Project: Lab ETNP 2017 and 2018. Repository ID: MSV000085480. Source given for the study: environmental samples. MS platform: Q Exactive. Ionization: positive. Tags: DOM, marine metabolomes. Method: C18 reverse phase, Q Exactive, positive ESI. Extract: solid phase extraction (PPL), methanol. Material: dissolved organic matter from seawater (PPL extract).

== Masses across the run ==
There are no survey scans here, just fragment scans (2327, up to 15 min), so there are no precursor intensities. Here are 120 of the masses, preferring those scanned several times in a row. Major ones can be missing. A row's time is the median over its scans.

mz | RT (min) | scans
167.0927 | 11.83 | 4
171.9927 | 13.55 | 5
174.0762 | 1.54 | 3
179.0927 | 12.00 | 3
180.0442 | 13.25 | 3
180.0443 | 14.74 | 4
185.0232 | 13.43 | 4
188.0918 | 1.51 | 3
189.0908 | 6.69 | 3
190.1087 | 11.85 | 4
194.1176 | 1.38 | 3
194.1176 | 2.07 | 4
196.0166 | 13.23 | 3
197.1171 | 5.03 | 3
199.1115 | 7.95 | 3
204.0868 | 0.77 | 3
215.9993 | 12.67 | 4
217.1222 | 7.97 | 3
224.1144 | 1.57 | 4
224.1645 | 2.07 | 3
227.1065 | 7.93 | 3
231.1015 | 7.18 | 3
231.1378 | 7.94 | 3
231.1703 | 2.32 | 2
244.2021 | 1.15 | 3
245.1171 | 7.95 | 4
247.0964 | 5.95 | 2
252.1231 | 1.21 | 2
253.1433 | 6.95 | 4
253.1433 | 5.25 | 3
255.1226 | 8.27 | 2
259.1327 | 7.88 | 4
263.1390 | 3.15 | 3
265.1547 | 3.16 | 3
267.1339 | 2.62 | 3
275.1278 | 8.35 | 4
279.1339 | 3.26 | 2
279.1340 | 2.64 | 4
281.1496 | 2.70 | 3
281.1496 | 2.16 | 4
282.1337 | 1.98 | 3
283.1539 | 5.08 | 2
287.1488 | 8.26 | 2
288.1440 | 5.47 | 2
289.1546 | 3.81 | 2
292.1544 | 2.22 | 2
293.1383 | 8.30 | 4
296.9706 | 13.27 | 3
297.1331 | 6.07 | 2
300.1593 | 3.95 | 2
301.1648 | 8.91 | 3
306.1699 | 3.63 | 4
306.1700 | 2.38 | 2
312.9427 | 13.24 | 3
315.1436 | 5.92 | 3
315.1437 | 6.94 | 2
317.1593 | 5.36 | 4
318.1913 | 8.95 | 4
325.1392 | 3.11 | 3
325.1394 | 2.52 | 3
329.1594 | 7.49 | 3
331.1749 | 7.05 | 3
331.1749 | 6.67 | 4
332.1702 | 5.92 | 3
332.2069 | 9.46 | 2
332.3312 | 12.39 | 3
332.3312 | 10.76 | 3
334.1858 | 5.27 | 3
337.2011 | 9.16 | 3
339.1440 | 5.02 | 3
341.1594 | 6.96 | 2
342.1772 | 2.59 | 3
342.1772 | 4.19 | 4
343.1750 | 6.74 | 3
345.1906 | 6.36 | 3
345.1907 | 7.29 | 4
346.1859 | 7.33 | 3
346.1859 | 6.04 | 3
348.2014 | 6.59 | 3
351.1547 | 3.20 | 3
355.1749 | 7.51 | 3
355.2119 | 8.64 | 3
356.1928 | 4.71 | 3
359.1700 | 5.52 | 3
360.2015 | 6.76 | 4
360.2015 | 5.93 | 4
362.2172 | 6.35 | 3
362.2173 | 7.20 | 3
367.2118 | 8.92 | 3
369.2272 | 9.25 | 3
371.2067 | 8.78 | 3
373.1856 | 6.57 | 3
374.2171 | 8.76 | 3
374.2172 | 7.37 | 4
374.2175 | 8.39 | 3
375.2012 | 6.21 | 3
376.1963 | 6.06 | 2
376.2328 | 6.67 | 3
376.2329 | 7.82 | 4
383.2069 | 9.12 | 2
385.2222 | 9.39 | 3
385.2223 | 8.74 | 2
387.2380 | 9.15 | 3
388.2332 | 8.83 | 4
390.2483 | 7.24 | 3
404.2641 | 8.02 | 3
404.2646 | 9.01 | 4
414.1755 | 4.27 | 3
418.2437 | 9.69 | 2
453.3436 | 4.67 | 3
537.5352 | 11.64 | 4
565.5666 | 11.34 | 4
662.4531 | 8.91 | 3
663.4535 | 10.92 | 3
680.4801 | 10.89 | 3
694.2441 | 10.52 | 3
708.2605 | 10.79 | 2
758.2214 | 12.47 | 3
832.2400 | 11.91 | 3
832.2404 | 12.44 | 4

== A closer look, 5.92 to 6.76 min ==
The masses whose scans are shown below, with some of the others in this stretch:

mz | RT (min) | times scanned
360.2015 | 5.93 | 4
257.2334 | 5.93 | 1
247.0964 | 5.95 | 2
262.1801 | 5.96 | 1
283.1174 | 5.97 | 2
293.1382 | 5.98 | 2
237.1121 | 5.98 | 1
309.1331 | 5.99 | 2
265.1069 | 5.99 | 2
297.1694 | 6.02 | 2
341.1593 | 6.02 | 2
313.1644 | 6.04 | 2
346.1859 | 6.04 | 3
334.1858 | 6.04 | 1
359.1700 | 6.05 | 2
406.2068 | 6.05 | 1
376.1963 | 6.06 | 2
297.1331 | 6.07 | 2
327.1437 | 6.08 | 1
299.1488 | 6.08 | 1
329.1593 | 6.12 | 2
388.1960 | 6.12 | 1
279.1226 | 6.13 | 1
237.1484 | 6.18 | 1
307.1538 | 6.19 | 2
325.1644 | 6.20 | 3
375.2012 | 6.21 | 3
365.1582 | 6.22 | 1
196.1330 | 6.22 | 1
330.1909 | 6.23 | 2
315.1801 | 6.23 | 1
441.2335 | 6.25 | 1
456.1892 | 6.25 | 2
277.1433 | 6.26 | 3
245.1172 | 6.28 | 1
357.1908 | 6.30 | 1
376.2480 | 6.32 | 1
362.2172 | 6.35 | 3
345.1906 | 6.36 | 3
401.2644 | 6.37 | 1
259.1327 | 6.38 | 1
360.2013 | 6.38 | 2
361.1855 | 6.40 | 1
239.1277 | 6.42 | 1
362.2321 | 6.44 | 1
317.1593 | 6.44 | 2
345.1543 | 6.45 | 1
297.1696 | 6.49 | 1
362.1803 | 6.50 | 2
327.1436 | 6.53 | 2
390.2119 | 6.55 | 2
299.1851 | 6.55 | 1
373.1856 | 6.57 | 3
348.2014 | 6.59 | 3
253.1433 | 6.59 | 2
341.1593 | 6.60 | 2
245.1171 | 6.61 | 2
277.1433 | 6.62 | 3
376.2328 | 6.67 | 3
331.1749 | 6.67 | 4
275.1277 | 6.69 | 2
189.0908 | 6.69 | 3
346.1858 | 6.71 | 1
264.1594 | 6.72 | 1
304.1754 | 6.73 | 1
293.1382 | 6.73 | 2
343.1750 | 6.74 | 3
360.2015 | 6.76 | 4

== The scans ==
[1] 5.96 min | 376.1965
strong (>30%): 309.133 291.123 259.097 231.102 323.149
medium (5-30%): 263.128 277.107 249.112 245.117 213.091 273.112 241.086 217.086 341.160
Likely formula C17H26O8 ([M+NH4]+, ion C17H30NO8+).
Peaks:
- m/z 213.091 C14H13O2+
- m/z 231.102 C14H15O3+
- m/z 245.117 C15H17O3+
- m/z 249.112 C14H17O4+
- m/z 259.097 C15H15O4+
- m/z 263.128 C15H19O4+
- m/z 273.112 C16H17O4+
- m/z 277.107 C15H17O5+
- m/z 291.123 C16H19O5+
- m/z 309.133 C16H21O6+
- m/z 323.149 C17H23O6+ (2 H2O + NH3 lost)
- m/z 341.160 C17H25O7+ (H2O + NH3 lost)

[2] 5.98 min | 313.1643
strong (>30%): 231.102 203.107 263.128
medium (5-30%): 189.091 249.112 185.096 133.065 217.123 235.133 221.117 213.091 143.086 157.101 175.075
Likely formula C16H24O6 ([M+H]+, ion C16H25O6+).
Peaks:
- m/z 133.065 C9H9O+
- m/z 143.086 C11H11+
- m/z 157.101 C12H13+
- m/z 185.096 C13H13O+
- m/z 203.107 C13H15O2+
- m/z 213.091 C14H13O2+
- m/z 217.123 C14H17O2+
- m/z 221.117 C13H17O3+ (C3H8O3 lost)
- m/z 231.102 C14H15O3+
- m/z 235.133 C14H19O3+ (C2H6O3 lost)
- m/z 249.112 C14H17O4+
- m/z 263.128 C15H19O4+

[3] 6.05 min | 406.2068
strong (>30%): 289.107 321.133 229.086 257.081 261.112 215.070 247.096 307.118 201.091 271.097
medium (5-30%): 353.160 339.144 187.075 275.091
Likely formula C18H28O9 ([M+NH4]+, ion C18H32NO9+).
Peaks:
- m/z 187.075 C12H11O2+
- m/z 201.091 C13H13O2+
- m/z 215.070 C13H11O3+
- m/z 261.112 C15H17O4+
- m/z 275.091 C15H15O5+
- m/z 289.107 C16H17O5+
- m/z 307.118 C16H19O6+
- m/z 321.133 C17H21O6+
- m/z 339.144 C17H23O7+
- m/z 353.160 C18H25O7+ (2 H2O + NH3 lost)

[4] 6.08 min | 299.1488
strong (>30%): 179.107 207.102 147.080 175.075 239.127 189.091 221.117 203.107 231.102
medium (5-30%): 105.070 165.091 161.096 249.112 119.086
Composition C15H23O6+; not identified further.
Peaks:
- m/z 105.070 C8H9+
- m/z 119.086 C9H11+
- m/z 147.080 C10H11O+
- m/z 161.096 C11H13O+
- m/z 165.091 C10H13O2+
- m/z 179.107 C11H15O2+
- m/z 189.091 C12H13O2+
- m/z 203.107 C13H15O2+
- m/z 207.102 C12H15O3+ (C3H8O3 lost)
- m/z 221.117 C13H17O3+ (C2H6O3 lost)
- m/z 231.102 C14H15O3+
- m/z 239.127 C13H19O4+ (C2H4O2 lost)
- m/z 249.112 C14H17O4+

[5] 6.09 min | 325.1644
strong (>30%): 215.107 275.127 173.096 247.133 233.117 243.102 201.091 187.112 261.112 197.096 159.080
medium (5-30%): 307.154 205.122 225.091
Likely formula C17H24O6 ([M+H]+, ion C17H25O6+).
Peaks:
- m/z 159.080 C11H11O+
- m/z 173.096 C12H13O+
- m/z 187.112 C13H15O+
- m/z 197.096 C14H13O+
- m/z 205.122 C13H17O2+
- m/z 215.107 C14H15O2+
- m/z 225.091 C15H13O2+
- m/z 233.117 C14H17O3+ (C3H8O3 lost)
- m/z 243.102 C15H15O3+
- m/z 247.133 C15H19O3+ (C2H6O3 lost)
- m/z 261.112 C15H17O4+
- m/z 275.127 C16H19O4+
- m/z 307.154 C17H23O5+ (H2O lost)

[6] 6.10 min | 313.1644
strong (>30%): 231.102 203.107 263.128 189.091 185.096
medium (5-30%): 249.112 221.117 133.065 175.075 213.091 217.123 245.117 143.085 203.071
Likely formula C16H24O6 ([M+H]+, ion C16H25O6+).
Peaks:
- m/z 133.065 C9H9O+
- m/z 143.085 C11H11+
- m/z 185.096 C13H13O+
- m/z 203.107 C13H15O2+
- m/z 213.091 C14H13O2+
- m/z 217.123 C14H17O2+
- m/z 221.117 C13H17O3+ (C3H8O3 lost)
- m/z 231.102 C14H15O3+
- m/z 245.117 C15H17O3+
- m/z 249.112 C14H17O4+
- m/z 263.128 C15H19O4+

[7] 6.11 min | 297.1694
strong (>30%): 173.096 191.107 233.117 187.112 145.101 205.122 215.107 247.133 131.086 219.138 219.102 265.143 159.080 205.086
Likely formula C16H24O5 ([M+H]+, ion C16H25O5+).
Peaks:
- m/z 131.086 C10H11+
- m/z 145.101 C11H13+
- m/z 159.080 C11H11O+
- m/z 187.112 C13H15O+
- m/z 191.107 C12H15O2+
- m/z 205.122 C13H17O2+ (C3H8O3 lost)
- m/z 215.107 C14H15O2+
- m/z 219.102 C13H15O3+
- m/z 219.138 C14H19O2+ (C2H6O3 lost)
- m/z 233.117 C14H17O3+
- m/z 247.133 C15H19O3+
- m/z 265.143 C15H21O4+ (CH4O lost)

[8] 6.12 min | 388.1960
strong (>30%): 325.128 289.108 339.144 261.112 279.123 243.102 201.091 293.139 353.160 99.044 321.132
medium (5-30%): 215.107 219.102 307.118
Precursor loses H2O + NH3 to 353.160. Ranked ion formulas (unconfirmed): C18H30NO8+ 0.73. If right, neutral C18H26O8, [M+NH4]+. If C18H30NO8+: fragment formulas: 353.160 C18H25O7+, 339.144 C17H23O7+, 325.128 C16H21O7+, 307.118 C16H19O6+, 293.139 C16H21O5+, 289.108 C16H17O5+, 279.123 C15H19O5+, 261.112 C15H17O4+, 243.102 C15H15O3+, 201.091 C13H13O2+, 99.044 C5H7O2+. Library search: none.

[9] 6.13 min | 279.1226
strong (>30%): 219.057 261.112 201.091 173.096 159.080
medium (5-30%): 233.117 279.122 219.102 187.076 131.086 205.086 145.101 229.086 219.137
Composition C15H19O5+; not identified further.
Peaks:
- m/z 131.086 C10H11+
- m/z 145.101 C11H13+
- m/z 159.080 C11H11O+
- m/z 173.096 C12H13O+
- m/z 187.076 C12H11O2+ (C3H8O3 lost)
- m/z 201.091 C13H13O2+ (C2H6O3 lost)
- m/z 205.086 C12H13O3+ (C3H6O2 lost)
- m/z 219.102 C13H15O3+ (C2H4O2 lost)
- m/z 229.086 C14H13O3+
- m/z 233.117 C14H17O3+ (CH2O2 lost)
- m/z 261.112 C15H17O4+ (H2O lost)
- m/z 279.122 precursor

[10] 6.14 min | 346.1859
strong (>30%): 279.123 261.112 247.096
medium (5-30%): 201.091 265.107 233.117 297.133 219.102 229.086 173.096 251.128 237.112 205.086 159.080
Likely formula C16H24O7 ([M+NH4]+, ion C16H28NO7+).
Peaks:
- m/z 159.080 C11H11O+
- m/z 173.096 C12H13O+
- m/z 201.091 C13H13O2+
- m/z 219.102 C13H15O3+
- m/z 229.086 C14H13O3+
- m/z 233.117 C14H17O3+
- m/z 237.112 C13H17O4+
- m/z 247.096 C14H15O4+
- m/z 251.128 C14H19O4+
- m/z 261.112 C15H17O4+
- m/z 265.107 C14H17O5+
- m/z 279.123 C15H19O5+
- m/z 297.133 C15H21O6+

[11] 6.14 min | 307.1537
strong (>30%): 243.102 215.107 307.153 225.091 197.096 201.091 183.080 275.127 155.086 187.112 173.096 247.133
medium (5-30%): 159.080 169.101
Composition C17H23O5+; not identified further.
Peaks:
- m/z 155.086 C12H11+
- m/z 159.080 C11H11O+
- m/z 169.101 C13H13+
- m/z 173.096 C12H13O+
- m/z 187.112 C13H15O+
- m/z 197.096 C14H13O+
- m/z 201.091 C13H13O2+
- m/z 215.107 C14H15O2+ (C3H8O3 lost)
- m/z 225.091 C15H13O2+
- m/z 243.102 C15H15O3+
- m/z 247.133 C15H19O3+ (C2H4O2 lost)
- m/z 275.127 C16H19O4+ (CH4O lost)
- m/z 307.153 precursor

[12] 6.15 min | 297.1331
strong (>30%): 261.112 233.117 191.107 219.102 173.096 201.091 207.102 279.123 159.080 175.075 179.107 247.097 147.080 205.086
Composition C15H21O6+; not identified further.
Peaks:
- m/z 147.080 C10H11O+
- m/z 159.080 C11H11O+
- m/z 173.096 C12H13O+
- m/z 175.075 C11H11O2+
- m/z 179.107 C11H15O2+
- m/z 191.107 C12H15O2+
- m/z 201.091 C13H13O2+
- m/z 205.086 C12H13O3+ (C3H8O3 lost)
- m/z 207.102 C12H15O3+ (C3H6O3 lost)
- m/z 219.102 C13H15O3+ (C2H6O3 lost)
- m/z 233.117 C14H17O3+ (CH2O2 + H2O lost)
- m/z 247.097 C14H15O4+
- m/z 261.112 C15H17O4+ (2 H2O lost)
- m/z 279.123 C15H19O5+ (H2O lost)

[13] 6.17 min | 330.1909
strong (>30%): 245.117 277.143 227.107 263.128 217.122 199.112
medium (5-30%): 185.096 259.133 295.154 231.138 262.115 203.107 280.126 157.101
Likely formula C16H24O6 ([M+NH4]+, ion C16H28NO6+).
Peaks:
- m/z 157.101 C12H13+
- m/z 185.096 C13H13O+
- m/z 199.112 C14H15O+
- m/z 203.107 C13H15O2+
- m/z 217.122 C14H17O2+
- m/z 227.107 C15H15O2+
- m/z 231.138 C15H19O2+
- m/z 245.117 C15H17O3+
- m/z 259.133 C16H19O3+
- m/z 263.128 C15H19O4+
- m/z 277.143 C16H21O4+ (2 H2O + NH3 lost)
- m/z 295.154 C16H23O5+ (H2O + NH3 lost)

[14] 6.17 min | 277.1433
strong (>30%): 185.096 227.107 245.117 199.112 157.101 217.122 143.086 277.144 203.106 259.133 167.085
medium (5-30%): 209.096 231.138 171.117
Composition C16H21O4+; not identified further.
Peaks:
- m/z 143.086 C11H11+
- m/z 157.101 C12H13+
- m/z 167.085 C13H11+
- m/z 171.117 C13H15+
- m/z 185.096 C13H13O+ (C3H8O3 lost)
- m/z 199.112 C14H15O+ (C2H6O3 lost)
- m/z 203.106 C13H15O2+ (C3H6O2 lost)
- m/z 209.096 C15H13O+
- m/z 217.122 C14H17O2+ (C2H4O2 lost)
- m/z 227.107 C15H15O2+
- m/z 231.138 C15H19O2+ (CH2O2 lost)
- m/z 245.117 C15H17O3+ (CH4O lost)
- m/z 259.133 C16H19O3+ (H2O lost)
- m/z 277.144 precursor

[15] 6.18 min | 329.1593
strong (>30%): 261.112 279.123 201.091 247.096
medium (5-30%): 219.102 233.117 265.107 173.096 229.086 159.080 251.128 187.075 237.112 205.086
Comes out with scan 10, and together they fit one molecule, C16H24O7, as [M+NH4]+ there and [M+H]+ here. That would make the ion C16H25O7+.
Peaks:
- m/z 159.080 C11H11O+
- m/z 173.096 C12H13O+
- m/z 201.091 C13H13O2+
- m/z 219.102 C13H15O3+
- m/z 229.086 C14H13O3+
- m/z 233.117 C14H17O3+
- m/z 237.112 C13H17O4+ (C3H8O3 lost)
- m/z 247.096 C14H15O4+
- m/z 251.128 C14H19O4+ (C2H6O3 lost)
- m/z 261.112 C15H17O4+
- m/z 265.107 C14H17O5+
- m/z 279.123 C15H19O5+

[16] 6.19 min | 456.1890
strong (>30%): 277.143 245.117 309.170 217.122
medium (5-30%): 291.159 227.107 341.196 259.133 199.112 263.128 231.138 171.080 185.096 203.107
Ranked ion formulas (unconfirmed): C20H31N3O7P+ 0.16. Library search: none.

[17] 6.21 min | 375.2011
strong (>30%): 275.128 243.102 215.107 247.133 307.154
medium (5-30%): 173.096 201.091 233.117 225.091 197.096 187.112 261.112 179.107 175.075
Likely formula C18H30O8 ([M+H]+, ion C18H31O8+).
Peaks:
- m/z 173.096 C12H13O+
- m/z 175.075 C11H11O2+
- m/z 179.107 C11H15O2+
- m/z 187.112 C13H15O+
- m/z 197.096 C14H13O+
- m/z 201.091 C13H13O2+
- m/z 243.102 C15H15O3+
- m/z 247.133 C15H19O3+
- m/z 261.112 C15H17O4+
- m/z 275.128 C16H19O4+
- m/z 307.154 C17H23O5+

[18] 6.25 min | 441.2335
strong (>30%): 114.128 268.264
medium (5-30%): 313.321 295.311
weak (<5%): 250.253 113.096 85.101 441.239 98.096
Small ions: 114.128 C7H16N+. Ranked ion formulas (unconfirmed): C23H38ClN2O2S+ 0.10. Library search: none.

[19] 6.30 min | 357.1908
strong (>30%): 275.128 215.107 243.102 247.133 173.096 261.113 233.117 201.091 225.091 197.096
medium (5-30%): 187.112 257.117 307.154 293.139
Likely formula C18H28O7 ([M+H]+, ion C18H29O7+).
Peaks:
- m/z 173.096 C12H13O+
- m/z 187.112 C13H15O+
- m/z 225.091 C15H13O2+
- m/z 243.102 C15H15O3+
- m/z 247.133 C15H19O3+
- m/z 257.117 C16H17O3+
- m/z 261.113 C15H17O4+
- m/z 275.128 C16H19O4+
- m/z 293.139 C16H21O5+
- m/z 307.154 C17H23O5+

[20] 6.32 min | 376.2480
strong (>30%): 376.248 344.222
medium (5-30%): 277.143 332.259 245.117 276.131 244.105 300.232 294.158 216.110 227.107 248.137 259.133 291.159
Tentative composition C22H34NO4+.
Peaks:
- m/z 245.117 C15H17O3+
- m/z 259.133 C16H19O3+
- m/z 277.143 C16H21O4+ (C6H13N lost)
- m/z 291.159 C17H23O4+ (C5H11N lost)
- m/z 300.232 C20H30NO+ (C2H4O3 lost)
- m/z 332.259 C21H34NO2+ (CO2 lost)
- m/z 344.222 C21H30NO3+ (CH4O lost)
- m/z 376.248 precursor

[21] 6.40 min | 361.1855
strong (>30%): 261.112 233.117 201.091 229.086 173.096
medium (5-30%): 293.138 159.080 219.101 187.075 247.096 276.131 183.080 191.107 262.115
Likely formula C17H28O8 ([M+H]+, ion C17H29O8+).
Peaks:
- m/z 159.080 C11H11O+
- m/z 173.096 C12H13O+
- m/z 183.080 C13H11O+
- m/z 187.075 C12H11O2+
- m/z 191.107 C12H15O2+
- m/z 229.086 C14H13O3+
- m/z 233.117 C14H17O3+
- m/z 247.096 C14H15O4+
- m/z 261.112 C15H17O4+
- m/z 293.138 C16H21O5+

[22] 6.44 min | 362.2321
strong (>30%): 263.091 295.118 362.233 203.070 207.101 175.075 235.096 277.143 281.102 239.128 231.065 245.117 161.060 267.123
Composition C21H32NO4+; not identified further. This scan alone may not settle the call.
Peaks:
- m/z 161.060 C10H9O2+
- m/z 175.075 C11H11O2+
- m/z 203.070 C12H11O3+
- m/z 207.101 C12H15O3+
- m/z 235.096 C13H15O4+
- m/z 239.128 C13H19O4+
- m/z 245.117 C15H17O3+
- m/z 277.143 C16H21O4+ (C5H11N lost)
- m/z 362.233 precursor

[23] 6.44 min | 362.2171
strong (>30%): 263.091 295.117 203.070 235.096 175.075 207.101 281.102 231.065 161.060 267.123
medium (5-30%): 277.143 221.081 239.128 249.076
Composition C17H32NO7+; not identified further. This scan alone may not settle the call. Much of the strong signal is not assigned to this ion.

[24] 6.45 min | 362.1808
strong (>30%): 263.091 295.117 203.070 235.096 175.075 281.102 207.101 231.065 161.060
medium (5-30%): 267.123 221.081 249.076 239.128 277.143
Tentatively COC(=O)CC1C2C(OC)OCC2(C)C(C)(C(=O)OC)C1C(=O)O or a related isomer (C16H24O8, [M+NH4]+). Class: Carboxylic acids and derivatives.
Chance of each structure for C16H24O8 [M+NH4]+:
- COC(=O)CC1C2C(OC)OCC2(C)C(C)(C(=O)OC)C1C(=O)O 0.10
- none of these 0.90
Peaks:
- m/z 161.060 C10H9O2+
- m/z 175.075 C11H11O2+
- m/z 231.065 C13H11O4+
- m/z 235.096 C13H15O4+
- m/z 239.128 C13H19O4+
- m/z 249.076 C13H13O5+
- m/z 263.091 C14H15O5+
- m/z 267.123 C14H19O5+
- m/z 281.102 C14H17O6+
- m/z 295.117 C15H19O6+

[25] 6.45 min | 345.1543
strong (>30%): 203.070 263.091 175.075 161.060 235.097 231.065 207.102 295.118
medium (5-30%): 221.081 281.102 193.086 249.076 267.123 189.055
Elutes with scan 24, and together they fit one molecule, C16H24O8, as [M+NH4]+ there and [M+H]+ here. The ion is then C16H25O8+.
Peaks:
- m/z 161.060 C10H9O2+
- m/z 175.075 C11H11O2+
- m/z 189.055 C11H9O3+
- m/z 193.086 C11H13O3+
- m/z 207.102 C12H15O3+
- m/z 231.065 C13H11O4+
- m/z 235.097 C13H15O4+
- m/z 249.076 C13H13O5+
- m/z 263.091 C14H15O5+
- m/z 267.123 C14H19O5+ (C2H6O3 lost)
- m/z 281.102 C14H17O6+
- m/z 295.118 C15H19O6+

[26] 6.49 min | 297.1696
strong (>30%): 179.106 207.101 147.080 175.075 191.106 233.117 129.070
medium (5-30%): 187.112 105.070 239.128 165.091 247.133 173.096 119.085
Tentative composition C16H25O5+.
Peaks:
- m/z 105.070 C8H9+
- m/z 119.085 C9H11+
- m/z 129.070 C10H9+
- m/z 147.080 C10H11O+
- m/z 165.091 C10H13O2+
- m/z 179.106 C11H15O2+
- m/z 187.112 C13H15O+
- m/z 191.106 C12H15O2+
- m/z 207.101 C12H15O3+ (C4H10O2 lost)
- m/z 233.117 C14H17O3+
- m/z 239.128 C13H19O4+ (C3H6O lost)
- m/z 247.133 C15H19O3+

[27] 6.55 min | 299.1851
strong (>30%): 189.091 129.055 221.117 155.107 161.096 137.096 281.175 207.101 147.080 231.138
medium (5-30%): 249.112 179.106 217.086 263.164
Tentative composition C16H27O5+.
Peaks:
- m/z 129.055 C6H9O3+
- m/z 137.096 C9H13O+
- m/z 147.080 C10H11O+
- m/z 155.107 C9H15O2+
- m/z 161.096 C11H13O+
- m/z 179.106 C11H15O2+
- m/z 221.117 C13H17O3+
- m/z 231.138 C15H19O2+
- m/z 263.164 C16H23O3+ (2 H2O lost)
- m/z 281.175 C16H25O4+ (H2O lost)

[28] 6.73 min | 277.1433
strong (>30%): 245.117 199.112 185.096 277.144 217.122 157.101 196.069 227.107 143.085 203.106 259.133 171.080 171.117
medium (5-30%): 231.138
Composition C16H21O4+; not identified further.
Peaks:
- m/z 143.085 C11H11+
- m/z 157.101 C12H13+
- m/z 171.080 C12H11O+
- m/z 171.117 C13H15+
- m/z 185.096 C13H13O+ (C3H8O3 lost)
- m/z 199.112 C14H15O+ (C2H6O3 lost)
- m/z 203.106 C13H15O2+ (C3H6O2 lost)
- m/z 217.122 C14H17O2+ (C2H4O2 lost)
- m/z 227.107 C15H15O2+
- m/z 231.138 C15H19O2+ (CH2O2 lost)
- m/z 245.117 C15H17O3+ (CH4O lost)
- m/z 259.133 C16H19O3+ (H2O lost)
- m/z 277.144 precursor

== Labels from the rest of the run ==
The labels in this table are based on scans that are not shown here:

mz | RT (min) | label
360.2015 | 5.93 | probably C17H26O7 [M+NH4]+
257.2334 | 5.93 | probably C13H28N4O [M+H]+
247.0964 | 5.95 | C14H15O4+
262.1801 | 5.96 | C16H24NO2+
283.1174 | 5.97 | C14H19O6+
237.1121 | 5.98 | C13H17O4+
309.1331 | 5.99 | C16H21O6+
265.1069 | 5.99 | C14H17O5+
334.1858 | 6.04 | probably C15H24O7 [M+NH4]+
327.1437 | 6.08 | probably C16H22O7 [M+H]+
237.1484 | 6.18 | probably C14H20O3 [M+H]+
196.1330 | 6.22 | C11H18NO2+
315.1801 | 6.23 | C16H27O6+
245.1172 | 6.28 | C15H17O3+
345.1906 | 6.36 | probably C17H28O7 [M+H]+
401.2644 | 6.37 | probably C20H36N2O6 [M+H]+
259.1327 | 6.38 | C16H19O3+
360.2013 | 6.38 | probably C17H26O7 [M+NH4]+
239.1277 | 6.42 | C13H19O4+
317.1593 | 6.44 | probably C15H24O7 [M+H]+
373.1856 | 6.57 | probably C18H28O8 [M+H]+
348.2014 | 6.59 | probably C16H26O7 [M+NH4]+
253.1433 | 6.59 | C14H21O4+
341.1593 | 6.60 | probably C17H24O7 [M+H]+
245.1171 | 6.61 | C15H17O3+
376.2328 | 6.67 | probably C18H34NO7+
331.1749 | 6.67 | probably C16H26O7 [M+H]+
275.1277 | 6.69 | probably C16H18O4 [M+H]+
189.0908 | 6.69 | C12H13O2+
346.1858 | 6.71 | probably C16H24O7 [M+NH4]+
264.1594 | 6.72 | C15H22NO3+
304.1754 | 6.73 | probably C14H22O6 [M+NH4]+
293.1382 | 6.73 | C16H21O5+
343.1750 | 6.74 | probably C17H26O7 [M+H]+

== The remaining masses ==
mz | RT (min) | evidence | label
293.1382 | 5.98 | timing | probably [M+H-2H2O]+ of the molecule that gives 346.1859 (C16H24O7)
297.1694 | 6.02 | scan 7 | probably C16H24O5 [M+H]+
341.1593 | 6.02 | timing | probably [M+H-H2O]+ of the molecule that gives 376.1963 (C17H26O8)
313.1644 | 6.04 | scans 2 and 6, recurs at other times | probably C16H24O6 [M+H]+ (perhaps background, or a peak's tail)
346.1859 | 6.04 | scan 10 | probably C16H24O7 [M+NH4]+
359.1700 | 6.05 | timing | probably [M+H]+ of the molecule that gives 376.1963 (C17H26O8)
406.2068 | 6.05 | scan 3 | probably C18H28O9 [M+NH4]+
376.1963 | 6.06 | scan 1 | probably C17H26O8 [M+NH4]+
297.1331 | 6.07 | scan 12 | C15H21O6+
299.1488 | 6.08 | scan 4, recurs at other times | C15H23O6+ (perhaps background, or a peak's tail)
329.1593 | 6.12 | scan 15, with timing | probably [M+H]+ of the molecule that gives 346.1859 (C16H24O7)
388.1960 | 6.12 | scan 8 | unassigned
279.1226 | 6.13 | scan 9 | C15H19O5+
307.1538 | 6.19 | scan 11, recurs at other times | C17H23O5+ (perhaps background, or a peak's tail)
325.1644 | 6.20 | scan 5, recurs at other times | probably C17H24O6 [M+H]+ (perhaps background, or a peak's tail)
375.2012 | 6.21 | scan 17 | probably C18H30O8 [M+H]+
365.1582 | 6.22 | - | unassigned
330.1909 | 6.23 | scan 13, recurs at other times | probably C16H24O6 [M+NH4]+ (perhaps background, or a peak's tail)
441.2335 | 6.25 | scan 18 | unassigned
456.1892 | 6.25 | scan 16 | unassigned
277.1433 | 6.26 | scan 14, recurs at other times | C16H21O4+ (perhaps background, or a peak's tail)
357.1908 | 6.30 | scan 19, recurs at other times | probably C18H28O7 [M+H]+ (perhaps background, or a peak's tail)
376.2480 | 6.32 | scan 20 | tentatively C22H34NO4+
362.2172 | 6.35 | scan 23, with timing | probably [M+NH4]+ of the molecule that gives 345.1906 (C17H28O7)
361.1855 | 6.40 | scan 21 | probably C17H28O8 [M+H]+
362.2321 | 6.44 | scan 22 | probably C21H32NO4+
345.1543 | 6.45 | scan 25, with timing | probably [M+H]+ of the molecule that gives 362.1803 (C16H24O8)
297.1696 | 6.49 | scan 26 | tentatively C16H25O5+
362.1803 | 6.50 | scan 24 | tentatively COC(=O)CC1C2C(OC)OCC2(C)C(C)(C(=O)OC)C1C(=O)O or an isomer, C16H24O8 [M+NH4]+
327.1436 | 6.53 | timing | probably [M+H-H2O]+ of the molecule that gives 362.1803 (C16H24O8)
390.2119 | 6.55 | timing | probably [M+NH4]+ of the molecule that gives 373.1856 (C18H28O8)
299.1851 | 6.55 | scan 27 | tentatively C16H27O5+
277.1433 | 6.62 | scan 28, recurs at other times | C16H21O4+ (perhaps background, or a peak's tail)
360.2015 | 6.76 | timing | probably [M+NH4]+ of the molecule that gives 343.1750 (C17H26O7)

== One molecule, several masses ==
- At 6.04 min, 3 masses probably come from one molecule, C16H24O7: 346.1859 [M+NH4]+, 329.1593 [M+H]+ and 293.1382 [M+H-2H2O]+.
- At 6.06 min, 3 masses probably come from one molecule, C17H26O8: 376.1963 [M+NH4]+, 359.1700 [M+H]+ and 341.1593 [M+H-H2O]+.
- At 6.36 min, 2 masses probably come from one molecule, C17H28O7: 345.1906 [M+H]+ and 362.2172 [M+NH4]+.
- At 6.50 min, 3 masses probably come from one molecule, tentatively COC(=O)CC1C2C(OC)OCC2(C)C(C)(C(=O)OC)C1C(=O)O or an isomer (C16H24O8): 362.1803 [M+NH4]+, 345.1543 [M+H]+ and 327.1436 [M+H-H2O]+.
- At 6.57 min, 2 masses probably come from one molecule, C18H28O8: 373.1856 [M+H]+ and 390.2119 [M+NH4]+.
- At 6.74 min, 2 masses probably come from one molecule, C17H26O7: 343.1750 [M+H]+ and 360.2015 [M+NH4]+.